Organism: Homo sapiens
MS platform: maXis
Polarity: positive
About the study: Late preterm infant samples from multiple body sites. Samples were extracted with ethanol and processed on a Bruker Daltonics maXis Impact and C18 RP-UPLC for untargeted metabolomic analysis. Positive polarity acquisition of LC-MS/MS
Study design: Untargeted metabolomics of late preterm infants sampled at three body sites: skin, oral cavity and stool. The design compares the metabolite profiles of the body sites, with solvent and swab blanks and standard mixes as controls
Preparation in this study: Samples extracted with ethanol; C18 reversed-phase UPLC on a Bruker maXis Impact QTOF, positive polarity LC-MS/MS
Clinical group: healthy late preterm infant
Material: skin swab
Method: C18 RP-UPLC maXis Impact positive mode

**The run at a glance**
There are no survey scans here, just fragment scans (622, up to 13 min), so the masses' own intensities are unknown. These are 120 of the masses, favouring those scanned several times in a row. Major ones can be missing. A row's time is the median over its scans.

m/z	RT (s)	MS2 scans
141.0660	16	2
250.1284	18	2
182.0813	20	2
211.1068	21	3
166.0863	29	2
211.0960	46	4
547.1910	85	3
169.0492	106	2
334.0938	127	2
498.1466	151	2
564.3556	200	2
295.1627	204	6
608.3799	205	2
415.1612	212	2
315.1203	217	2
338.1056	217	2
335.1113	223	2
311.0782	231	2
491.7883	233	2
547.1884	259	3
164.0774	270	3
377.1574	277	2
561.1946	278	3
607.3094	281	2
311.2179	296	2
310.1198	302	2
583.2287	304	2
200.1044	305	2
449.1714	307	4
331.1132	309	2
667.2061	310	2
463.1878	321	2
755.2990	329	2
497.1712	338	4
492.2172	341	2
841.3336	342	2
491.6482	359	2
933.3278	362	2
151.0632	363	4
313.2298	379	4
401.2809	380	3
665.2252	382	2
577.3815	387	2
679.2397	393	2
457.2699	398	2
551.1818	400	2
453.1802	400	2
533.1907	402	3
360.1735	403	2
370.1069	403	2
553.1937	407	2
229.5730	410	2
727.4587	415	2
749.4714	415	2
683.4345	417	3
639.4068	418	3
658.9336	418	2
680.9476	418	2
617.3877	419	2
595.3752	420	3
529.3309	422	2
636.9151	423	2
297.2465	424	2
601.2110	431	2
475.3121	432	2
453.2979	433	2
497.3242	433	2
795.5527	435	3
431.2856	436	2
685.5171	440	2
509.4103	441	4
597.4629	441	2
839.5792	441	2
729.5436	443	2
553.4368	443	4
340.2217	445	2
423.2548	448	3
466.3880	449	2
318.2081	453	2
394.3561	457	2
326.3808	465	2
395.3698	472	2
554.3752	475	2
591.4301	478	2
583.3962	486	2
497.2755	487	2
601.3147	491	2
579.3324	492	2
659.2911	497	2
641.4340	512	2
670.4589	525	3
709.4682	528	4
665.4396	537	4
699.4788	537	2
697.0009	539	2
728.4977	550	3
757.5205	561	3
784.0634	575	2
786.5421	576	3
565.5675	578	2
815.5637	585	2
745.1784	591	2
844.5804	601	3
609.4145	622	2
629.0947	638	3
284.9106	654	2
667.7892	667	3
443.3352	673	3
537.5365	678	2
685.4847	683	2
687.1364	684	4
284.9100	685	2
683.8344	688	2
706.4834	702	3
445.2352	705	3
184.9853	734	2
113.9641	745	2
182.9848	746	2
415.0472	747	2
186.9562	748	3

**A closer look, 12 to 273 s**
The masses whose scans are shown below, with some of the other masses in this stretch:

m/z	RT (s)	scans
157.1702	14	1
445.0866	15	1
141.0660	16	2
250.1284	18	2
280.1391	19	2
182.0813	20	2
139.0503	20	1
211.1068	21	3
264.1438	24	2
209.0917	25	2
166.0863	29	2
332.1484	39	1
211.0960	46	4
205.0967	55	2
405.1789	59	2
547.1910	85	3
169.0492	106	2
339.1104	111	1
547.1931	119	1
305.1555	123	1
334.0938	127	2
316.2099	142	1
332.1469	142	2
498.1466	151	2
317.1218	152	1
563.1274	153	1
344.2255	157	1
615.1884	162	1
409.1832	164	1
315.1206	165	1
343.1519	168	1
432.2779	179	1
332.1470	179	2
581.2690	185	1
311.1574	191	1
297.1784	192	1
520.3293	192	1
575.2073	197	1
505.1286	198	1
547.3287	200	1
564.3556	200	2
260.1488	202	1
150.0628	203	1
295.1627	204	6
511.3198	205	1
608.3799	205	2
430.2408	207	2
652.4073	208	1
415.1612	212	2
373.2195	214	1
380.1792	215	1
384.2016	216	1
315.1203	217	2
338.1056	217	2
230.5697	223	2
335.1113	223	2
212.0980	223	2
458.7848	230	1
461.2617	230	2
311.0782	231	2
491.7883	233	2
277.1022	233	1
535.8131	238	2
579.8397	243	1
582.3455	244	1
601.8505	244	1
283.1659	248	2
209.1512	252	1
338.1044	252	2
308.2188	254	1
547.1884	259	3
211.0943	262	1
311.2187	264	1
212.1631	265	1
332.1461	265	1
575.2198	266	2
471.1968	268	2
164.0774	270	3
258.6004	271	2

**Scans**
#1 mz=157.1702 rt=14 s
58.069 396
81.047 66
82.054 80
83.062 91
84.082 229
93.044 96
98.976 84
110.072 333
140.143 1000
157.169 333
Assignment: [M+H]+ of C9H20N2; best candidate, uncertain: 4-Amino-2,2,6,6-tetramethylpyridine, CC1(C)CC(N)CC(C)(C)N1. Confidence 0.50.
Annotated peaks: 84.082: C5H10N+ (loss of C4H11N); 140.143: C9H18N+ (loss of NH3); 157.169: precursor
Candidates for C9H20N2 [M+H]+, with the chance of each: 4-Amino-2,2,6,6-tetramethylpyridine, CC1(C)CC(N)CC(C)(C)N1 (0.50); something else (0.50)

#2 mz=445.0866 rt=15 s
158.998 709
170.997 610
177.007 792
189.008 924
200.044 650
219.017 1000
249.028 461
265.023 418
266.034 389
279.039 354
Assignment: Losses from the precursor: C6H12O6 to 265.023. No formula scored well. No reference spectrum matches.

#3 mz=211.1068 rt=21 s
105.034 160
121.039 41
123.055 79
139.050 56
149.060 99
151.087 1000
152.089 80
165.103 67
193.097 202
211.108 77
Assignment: Best ion formula, uncertain: C10H15N2O3+. Confidence 0.51.
Annotated peaks: 105.034: C7H5O+; 121.039: C6H5N2O+ (loss of C4H10O2); 123.055: C6H7N2O+ (loss of C4H8O2); 139.050: C6H7N2O2+ (loss of C4H8O); 149.060: C9H9O2+ (loss of CH6N2O); 151.087: C8H11N2O+ (loss of C2H4O2); 165.103: C9H13N2O+ (loss of CH2O2); 193.097: C10H13N2O2+ (loss of H2O); 211.108: precursor

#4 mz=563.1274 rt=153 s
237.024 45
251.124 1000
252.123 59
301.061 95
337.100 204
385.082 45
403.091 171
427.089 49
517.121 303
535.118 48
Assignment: Losses from the precursor: CH2O2 to 517.121. Ranked ion formulas (unconfirmed): C28H23N2O11+ 0.11. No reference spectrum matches.

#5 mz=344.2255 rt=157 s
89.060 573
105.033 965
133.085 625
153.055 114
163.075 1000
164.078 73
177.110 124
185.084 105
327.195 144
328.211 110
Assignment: [M+NH4]+ of C14H30O8, probably heptaethylene glycol, OCCOCCOCCOCCOCCOCCOCCO. Confidence 0.88. Class: Organooxygen compounds.
Annotated peaks: 89.060: C4H9O2+ (*CCOCCO); 105.033: C7H5O+; 133.085: C6H13O3+ (*CCOCCOCCO); 153.055: C8H9O3+; 163.075: C10H11O2+
Candidates for C14H30O8 [M+NH4]+, with the chance of each: heptaethylene glycol, OCCOCCOCCOCCOCCOCCOCCO (0.88); something else (0.12)

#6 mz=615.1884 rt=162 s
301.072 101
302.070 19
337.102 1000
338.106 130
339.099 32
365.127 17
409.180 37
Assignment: Ranked ion formulas (unconfirmed): C34H31O11+ 0.16. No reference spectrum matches.

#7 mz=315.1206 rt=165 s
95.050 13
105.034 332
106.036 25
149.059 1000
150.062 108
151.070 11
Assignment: [M+H]+ of C18H18O5, probably Diethylene glycol dibenzoate, O=C(OCCOCCOC(=O)c1ccccc1)c1ccccc1. A better scan would help confirm this. Confidence 0.77.
Annotated peaks: 105.034: C7H5O+ benzoyl; 149.059: C9H9O2+ (*CCOC(=O)c1ccccc1)
Candidates for C18H18O5 [M+H]+, with the chance of each: Diethylene glycol dibenzoate, O=C(OCCOCCOC(=O)c1ccccc1)c1ccccc1 (0.77); something else (0.23)

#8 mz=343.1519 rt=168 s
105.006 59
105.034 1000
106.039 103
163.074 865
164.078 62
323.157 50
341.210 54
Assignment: [M+H]+ of C20H22O5; best candidate, uncertain: Di(propylene glycol) dibenzoate, CC(COCC(C)OC(=O)c1ccccc1)OC(=O)c1ccccc1. Confidence 0.60. Class: Benzene and substituted derivatives.
Annotated peaks: 105.034: C7H5O+; 163.074: C10H11O2+
Candidates for C20H22O5 [M+H]+, with the chance of each: Di(propylene glycol) dibenzoate, CC(COCC(C)OC(=O)c1ccccc1)OC(=O)c1ccccc1 (0.60); 2-(2-benzoyloxypropoxy)propyl benzoate, CC(COC(=O)c1ccccc1)OCC(C)OC(=O)c1ccccc1 (0.11); 3-(3-benzoyloxypropoxy)propyl benzoate, O=C(OCCCOCCCOC(=O)c1ccccc1)c1ccccc1 (0.10); 2-(1-benzoyloxypropan-2-yloxy)propyl benzoate, CC(COC(=O)c1ccccc1)OC(C)COC(=O)c1ccccc1 (0.09); something else (0.10)

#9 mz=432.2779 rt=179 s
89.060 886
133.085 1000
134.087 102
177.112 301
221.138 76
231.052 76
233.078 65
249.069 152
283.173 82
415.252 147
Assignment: [M+NH4]+ of C18H38O10, probably Nonaethylene glycol, OCCOCCOCCOCCOCCOCCOCCOCCOCCO. Confidence 0.86.
Annotated peaks: 89.060: C4H9O2+ (*CCOCCO); 133.085: C6H13O3+ (*CCOCCOCCO); 177.112: C8H17O4+ (*CCOCCOCCOCCO); 221.138: C10H21O5+ (*CCOCCOCCOCCOCCO); 283.173: C12H27O7+ (*OCCOCCOCCOCCOCCOCCO); 415.252: C18H39O10+ (loss of NH3)
Candidates for C18H38O10 [M+NH4]+, with the chance of each: Nonaethylene glycol, OCCOCCOCCOCCOCCOCCOCCOCCOCCO (0.86); something else (0.14)

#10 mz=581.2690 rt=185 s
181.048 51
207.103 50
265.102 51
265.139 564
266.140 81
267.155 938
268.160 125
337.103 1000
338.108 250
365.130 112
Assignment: Likely formula C31H42O9 ([M+Na]+, ion C31H42NaO9+). A better scan would help confirm this. Confidence 0.71.
Annotated peaks: 207.103: C12H15O3+; 265.139: C13H22NaO4+; 267.155: C13H24NaO4+; 337.103: C18H18NaO5+

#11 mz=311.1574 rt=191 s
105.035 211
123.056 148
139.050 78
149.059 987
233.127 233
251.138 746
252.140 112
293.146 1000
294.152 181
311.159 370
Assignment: Best ion formula, uncertain: C15H23N2O5+. A better scan would help confirm this. Confidence 0.80.
Annotated peaks: 105.035: C7H5O+; 123.056: C6H7N2O+; 139.050: C6H7N2O2+; 149.059: C9H9O2+; 251.138: C13H19N2O3+ (loss of C2H4O2); 311.159: precursor

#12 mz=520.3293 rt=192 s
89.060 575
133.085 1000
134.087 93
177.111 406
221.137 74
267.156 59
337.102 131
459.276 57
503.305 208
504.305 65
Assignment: [M+NH4]+ of C22H46O12, probably undecaethylene glycol, OCCOCCOCCOCCOCCOCCOCCOCCOCCOCCOCCO. A better scan would help confirm this. Confidence 0.78.
Annotated peaks: 89.060: C4H9O2+ (*CCOCCO); 133.085: C6H13O3+ (*CCOCCOCCO); 177.111: C8H17O4+ (*CCOCCOCCOCCO); 221.137: C10H21O5+ (*CCOCCOCCOCCOCCO); 459.276: C20H43O11+ (*OCCOCCOCCOCCOCCOCCOCCOCCOCCOCCO); 503.305: C22H47O12+ (loss of NH3); 504.305: C21H46NO12+ (loss of CH4)
Candidates for C22H46O12 [M+NH4]+, with the chance of each: undecaethylene glycol, OCCOCCOCCOCCOCCOCCOCCOCCOCCOCCOCCO (0.78); CCOC(O)COCCOCCOCCOCCOCCOCCOCCOCCOCCO (0.05); something else (0.17)

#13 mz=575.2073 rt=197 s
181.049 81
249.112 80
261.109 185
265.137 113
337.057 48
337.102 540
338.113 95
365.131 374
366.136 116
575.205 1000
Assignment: Likely Lyoniside, COc1cc(C2c3c(cc(OC)c(O)c3OC)CC(CO)C2COC2OCC(O)C(O)C2O)cc(OC)c1O or a close isomer (C27H36O12, [M+Na]+). A better scan would help confirm this. Confidence 0.72.
Annotated peaks: 261.109: C13H18NaO4+; 337.102: C18H18NaO5+; 575.205: precursor
Candidates for C27H36O12 [M+Na]+, with the chance of each: Lyoniside, COc1cc(C2c3c(cc(OC)c(O)c3OC)CC(CO)C2COC2OCC(O)C(O)C2O)cc(OC)c1O (0.21); COc1cc(C2c3c(cc(OC)c(OC4OCC(O)C(O)C4O)c3OC)CC(CO)C2CO)cc(OC)c1O (0.04); something else (0.75)

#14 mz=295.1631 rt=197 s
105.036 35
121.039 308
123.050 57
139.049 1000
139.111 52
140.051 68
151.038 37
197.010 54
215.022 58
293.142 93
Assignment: Likely formula C15H22N2O4 ([M+H]+, ion C15H23N2O4+). A better scan would help confirm this. Confidence 0.76.
Annotated peaks: 121.039: C6H5N2O+; 139.049: C6H7N2O2+; 139.111: C9H15O+

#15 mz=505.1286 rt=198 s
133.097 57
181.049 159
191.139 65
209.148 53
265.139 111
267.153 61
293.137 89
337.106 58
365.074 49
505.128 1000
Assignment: Likely formula C22H26O12 ([M+Na]+, ion C22H26NaO12+). Confidence 0.92. Class: Tannins. A better scan would help confirm this.
Annotated peaks: 191.139: C11H20NaO+; 505.128: precursor
Candidates for C22H26O12 [M+Na]+, with the chance of each: COc1cc(OC2OC(COC(=O)c3cc(OC)c(O)c(OC)c3)C(O)C(O)C2O)ccc1O (0.22); 4-Hydroxy-2-methoxyphenol 1-O-(6-O-syringoyl)glucoside, COc1cc(O)ccc1OC1OC(COC(=O)c2cc(OC)c(O)c(OC)c2)C(O)C(O)C1O (0.20); something else (0.58)

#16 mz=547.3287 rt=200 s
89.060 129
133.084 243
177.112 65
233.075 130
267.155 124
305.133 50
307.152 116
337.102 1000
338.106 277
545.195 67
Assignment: Best ion formula, uncertain: C24H51O13+. A better scan would help confirm this. Much of the strong signal is not assigned to this ion.

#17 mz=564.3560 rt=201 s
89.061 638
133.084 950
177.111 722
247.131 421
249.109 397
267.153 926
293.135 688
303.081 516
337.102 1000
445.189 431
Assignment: The ion is C24H54NO13+. A better scan would help confirm this.

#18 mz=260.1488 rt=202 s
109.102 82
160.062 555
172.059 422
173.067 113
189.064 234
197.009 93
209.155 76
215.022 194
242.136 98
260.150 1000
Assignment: The ion is C13H18N5O+. A better scan would help confirm this.

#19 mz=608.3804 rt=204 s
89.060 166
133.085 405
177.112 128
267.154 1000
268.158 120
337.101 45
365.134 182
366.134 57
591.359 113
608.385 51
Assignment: The ion is C26H58NO14+. Much of the strong signal is not assigned to this ion.

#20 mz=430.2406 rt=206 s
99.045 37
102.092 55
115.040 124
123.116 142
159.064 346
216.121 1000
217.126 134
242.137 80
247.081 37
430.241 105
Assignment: [M+H]+ of C21H35NO8, probably COC(=O)CCC(=O)OCCN1C(C)(C)CC(OC(=O)CCC(=O)OC)CC1(C)C. Confidence 0.78.
Annotated peaks: 102.092: C5H12NO+; 115.040: C5H7O3+ (*C(=O)CCC(=O)OC); 123.116: C9H15+; 159.064: C7H11O4+ (*CCOC(=O)CCC(=O)OC); 216.121: C10H18NO4+; 242.137: C12H20NO4+; 430.241: precursor
Candidates for C21H35NO8 [M+H]+, with the chance of each: COC(=O)CCC(=O)OCCN1C(C)(C)CC(OC(=O)CCC(=O)OC)CC1(C)C (0.78); something else (0.22)

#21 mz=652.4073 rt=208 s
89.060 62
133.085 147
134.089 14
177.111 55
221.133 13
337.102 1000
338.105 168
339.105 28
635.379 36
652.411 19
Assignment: Best ion formula, uncertain: C28H62NO15+.

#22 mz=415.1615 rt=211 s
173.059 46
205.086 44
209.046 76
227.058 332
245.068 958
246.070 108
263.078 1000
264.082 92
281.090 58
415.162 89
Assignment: Ranked ion formulas (unconfirmed): C20H23N4O6+ 0.13. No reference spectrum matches.

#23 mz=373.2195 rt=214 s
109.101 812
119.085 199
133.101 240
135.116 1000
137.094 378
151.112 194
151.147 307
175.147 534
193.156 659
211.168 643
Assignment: Likely formula C19H32O7 ([M+H]+, ion C19H33O7+). Confidence 0.96. Class: Fatty Acyls.
Annotated peaks: 109.101: C8H13+; 119.085: C9H11+; 133.101: C10H13+; 135.116: C10H15+; 137.094: C9H13O+; 151.112: C10H15O+; 151.147: C11H19+; 175.147: C13H19+; 211.168: C13H23O2+
Candidates for C19H32O7 [M+H]+, with the chance of each: CC1=CC(=O)CC(C)(C)C1CCC(C)OC1OC(CO)C(O)C(O)C1O (0.12); something else (0.88)

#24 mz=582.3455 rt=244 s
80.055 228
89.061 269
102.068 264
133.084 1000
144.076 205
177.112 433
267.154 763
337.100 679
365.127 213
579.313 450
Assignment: By mass alone: 89.061 C4H9O2+. No formula scored well. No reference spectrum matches.

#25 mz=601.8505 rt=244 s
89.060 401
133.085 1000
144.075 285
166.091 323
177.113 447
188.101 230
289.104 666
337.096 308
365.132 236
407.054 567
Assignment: By mass alone: 144.075 C5H10N3O2+, 89.060 C4H9O2+. No formula scored well. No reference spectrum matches.

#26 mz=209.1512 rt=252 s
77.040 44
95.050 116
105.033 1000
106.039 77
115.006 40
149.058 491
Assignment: Best ion formula, uncertain: C13H21O2+. A better scan would help confirm this. Confidence 0.80.
Annotated peaks: 77.040: C6H5+; 95.050: C6H7O+; 105.033: C7H5O+

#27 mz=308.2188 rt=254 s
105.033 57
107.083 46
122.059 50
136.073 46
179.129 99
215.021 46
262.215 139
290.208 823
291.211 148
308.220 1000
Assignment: The ion is C18H30NO3+. A better scan would help confirm this.

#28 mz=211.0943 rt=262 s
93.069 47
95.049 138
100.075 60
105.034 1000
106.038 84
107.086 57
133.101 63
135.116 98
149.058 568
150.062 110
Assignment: [M+H]+ of C11H14O4, probably 2-(2-Hydroxyethoxy)ethyl benzoate, O=C(OCCOCCO)c1ccccc1. Confidence 0.74. Class: Benzene and substituted derivatives.
Annotated peaks: 93.069: C7H9+; 95.049: C6H7O+; 105.034: C7H5O+ benzoyl; 107.086: C8H11+; 133.101: C10H13+ (loss of CH2O4)
Candidates for C11H14O4 [M+H]+, with the chance of each: 2-(2-Hydroxyethoxy)ethyl benzoate, O=C(OCCOCCO)c1ccccc1 (0.74); something else (0.26)

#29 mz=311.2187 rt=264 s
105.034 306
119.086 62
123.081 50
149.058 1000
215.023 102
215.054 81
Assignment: Likely formula C18H30O4 ([M+H]+, ion C18H31O4+). Confidence 0.76.
Annotated peaks: 105.034: C7H5O+; 119.086: C9H11+; 123.081: C8H11O+; 149.058: C9H9O2+

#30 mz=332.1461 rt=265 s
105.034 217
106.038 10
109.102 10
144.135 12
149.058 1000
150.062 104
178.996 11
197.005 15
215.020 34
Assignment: The ion is C18H22NO5+. A better scan would help confirm this. Much of the strong signal is not assigned to this ion.

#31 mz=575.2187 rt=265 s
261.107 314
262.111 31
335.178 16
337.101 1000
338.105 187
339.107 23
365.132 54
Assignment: Best ion formula, uncertain: C31H36NaO9+. Confidence 0.60.
Annotated peaks: 337.101: C18H18NaO5+; 365.132: C20H22NaO5+

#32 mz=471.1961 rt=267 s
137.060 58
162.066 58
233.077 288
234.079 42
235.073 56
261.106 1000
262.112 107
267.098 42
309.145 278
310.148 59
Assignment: Likely formula C24H32O8 ([M+Na]+, ion C24H32NaO8+). Much of the strong signal is not assigned to this ion.

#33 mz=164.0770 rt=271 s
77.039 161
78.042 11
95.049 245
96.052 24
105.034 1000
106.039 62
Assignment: The ion is C10H11O2+. What was isolated is the M+1 isotope of that ion. Confidence 0.92.

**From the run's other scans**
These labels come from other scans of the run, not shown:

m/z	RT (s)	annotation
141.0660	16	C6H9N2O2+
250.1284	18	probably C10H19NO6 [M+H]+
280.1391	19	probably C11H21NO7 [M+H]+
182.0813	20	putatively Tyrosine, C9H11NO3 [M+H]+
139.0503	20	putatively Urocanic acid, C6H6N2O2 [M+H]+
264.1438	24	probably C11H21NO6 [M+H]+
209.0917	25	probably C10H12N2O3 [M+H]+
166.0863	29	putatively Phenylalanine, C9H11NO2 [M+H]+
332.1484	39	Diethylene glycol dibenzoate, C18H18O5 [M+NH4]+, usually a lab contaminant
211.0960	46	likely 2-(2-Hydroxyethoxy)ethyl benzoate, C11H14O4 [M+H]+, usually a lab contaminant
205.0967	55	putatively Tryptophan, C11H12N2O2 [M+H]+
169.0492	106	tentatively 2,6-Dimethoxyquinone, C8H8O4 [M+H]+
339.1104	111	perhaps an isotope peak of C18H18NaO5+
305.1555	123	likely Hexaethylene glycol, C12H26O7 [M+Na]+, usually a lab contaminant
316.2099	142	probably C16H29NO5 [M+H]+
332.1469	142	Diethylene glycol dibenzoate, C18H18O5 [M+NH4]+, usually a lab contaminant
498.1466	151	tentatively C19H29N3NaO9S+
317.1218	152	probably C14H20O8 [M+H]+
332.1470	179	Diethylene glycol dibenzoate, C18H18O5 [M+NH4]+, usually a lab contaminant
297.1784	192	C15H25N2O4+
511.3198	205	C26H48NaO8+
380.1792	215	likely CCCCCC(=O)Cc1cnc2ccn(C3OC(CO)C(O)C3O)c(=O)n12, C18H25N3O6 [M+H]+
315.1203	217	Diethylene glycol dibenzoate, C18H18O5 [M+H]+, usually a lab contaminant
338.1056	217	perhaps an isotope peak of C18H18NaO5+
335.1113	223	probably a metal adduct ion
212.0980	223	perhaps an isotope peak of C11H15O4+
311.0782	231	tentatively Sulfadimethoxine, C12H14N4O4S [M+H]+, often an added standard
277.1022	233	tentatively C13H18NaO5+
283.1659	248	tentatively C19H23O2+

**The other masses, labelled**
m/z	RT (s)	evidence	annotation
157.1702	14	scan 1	tentatively 4-Amino-2,2,6,6-tetramethylpyridine, C9H20N2 [M+H]+, usually a lab contaminant
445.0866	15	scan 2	unknown
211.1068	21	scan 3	tentatively C10H15N2O3+
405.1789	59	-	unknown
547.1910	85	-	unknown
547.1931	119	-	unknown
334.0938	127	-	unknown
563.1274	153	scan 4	unknown
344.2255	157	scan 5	likely heptaethylene glycol, C14H30O8 [M+NH4]+, usually a lab contaminant
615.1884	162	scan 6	unknown
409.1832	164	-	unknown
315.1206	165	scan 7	likely Diethylene glycol dibenzoate, C18H18O5 [M+H]+, usually a lab contaminant
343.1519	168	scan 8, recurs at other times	tentatively Di(propylene glycol) dibenzoate, C20H22O5 [M+H]+, usually a lab contaminant (perhaps background, or a peak's tail)
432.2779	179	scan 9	likely Nonaethylene glycol, C18H38O10 [M+NH4]+, usually a lab contaminant
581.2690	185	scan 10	probably C31H42O9 [M+Na]+
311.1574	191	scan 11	tentatively C15H23N2O5+
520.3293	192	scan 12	likely undecaethylene glycol, C22H46O12 [M+NH4]+, usually a lab contaminant
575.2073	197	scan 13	likely Lyoniside or an isomer, C27H36O12 [M+Na]+
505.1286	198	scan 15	probably C22H26O12 [M+Na]+
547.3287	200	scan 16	tentatively C24H51O13+ (the spectrum may be mixed)
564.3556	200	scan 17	probably C24H54NO13+
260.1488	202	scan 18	probably C13H18N5O+
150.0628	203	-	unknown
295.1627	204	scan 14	probably C15H22N2O4 [M+H]+
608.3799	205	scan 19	probably C26H58NO14+ (the spectrum may be mixed)
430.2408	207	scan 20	likely COC(=O)CCC(=O)OCCN1C(C)(C)CC(OC(=O)CCC(=O)OC)CC1(C)C, C21H35NO8 [M+H]+, usually a lab contaminant
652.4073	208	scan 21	tentatively C28H62NO15+
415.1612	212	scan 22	unknown
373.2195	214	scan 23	probably C19H32O7 [M+H]+
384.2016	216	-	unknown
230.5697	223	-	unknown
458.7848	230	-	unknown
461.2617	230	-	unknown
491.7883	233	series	likely a PEG-type polymer or detergent, one of a series 44.026 Da apart in neutral mass
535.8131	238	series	likely a PEG-type polymer or detergent, one of a series 44.026 Da apart in neutral mass
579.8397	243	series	likely a PEG-type polymer or detergent, one of a series 44.026 Da apart in neutral mass
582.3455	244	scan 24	unknown
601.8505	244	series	likely a PEG-type polymer or detergent, one of a series 44.026 Da apart in neutral mass
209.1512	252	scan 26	tentatively C13H21O2+
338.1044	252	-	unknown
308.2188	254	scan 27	probably C18H30NO3+
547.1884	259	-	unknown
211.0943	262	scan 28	likely 2-(2-Hydroxyethoxy)ethyl benzoate, C11H14O4 [M+H]+, usually a lab contaminant
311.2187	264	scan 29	probably C18H30O4 [M+H]+
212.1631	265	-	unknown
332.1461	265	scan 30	probably C18H22NO5+ (the spectrum may be mixed)
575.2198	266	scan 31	tentatively C31H36NaO9+
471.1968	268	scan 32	probably C24H32O8 [M+Na]+ (the spectrum may be mixed)
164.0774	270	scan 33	perhaps an isotope peak of C10H11O2+
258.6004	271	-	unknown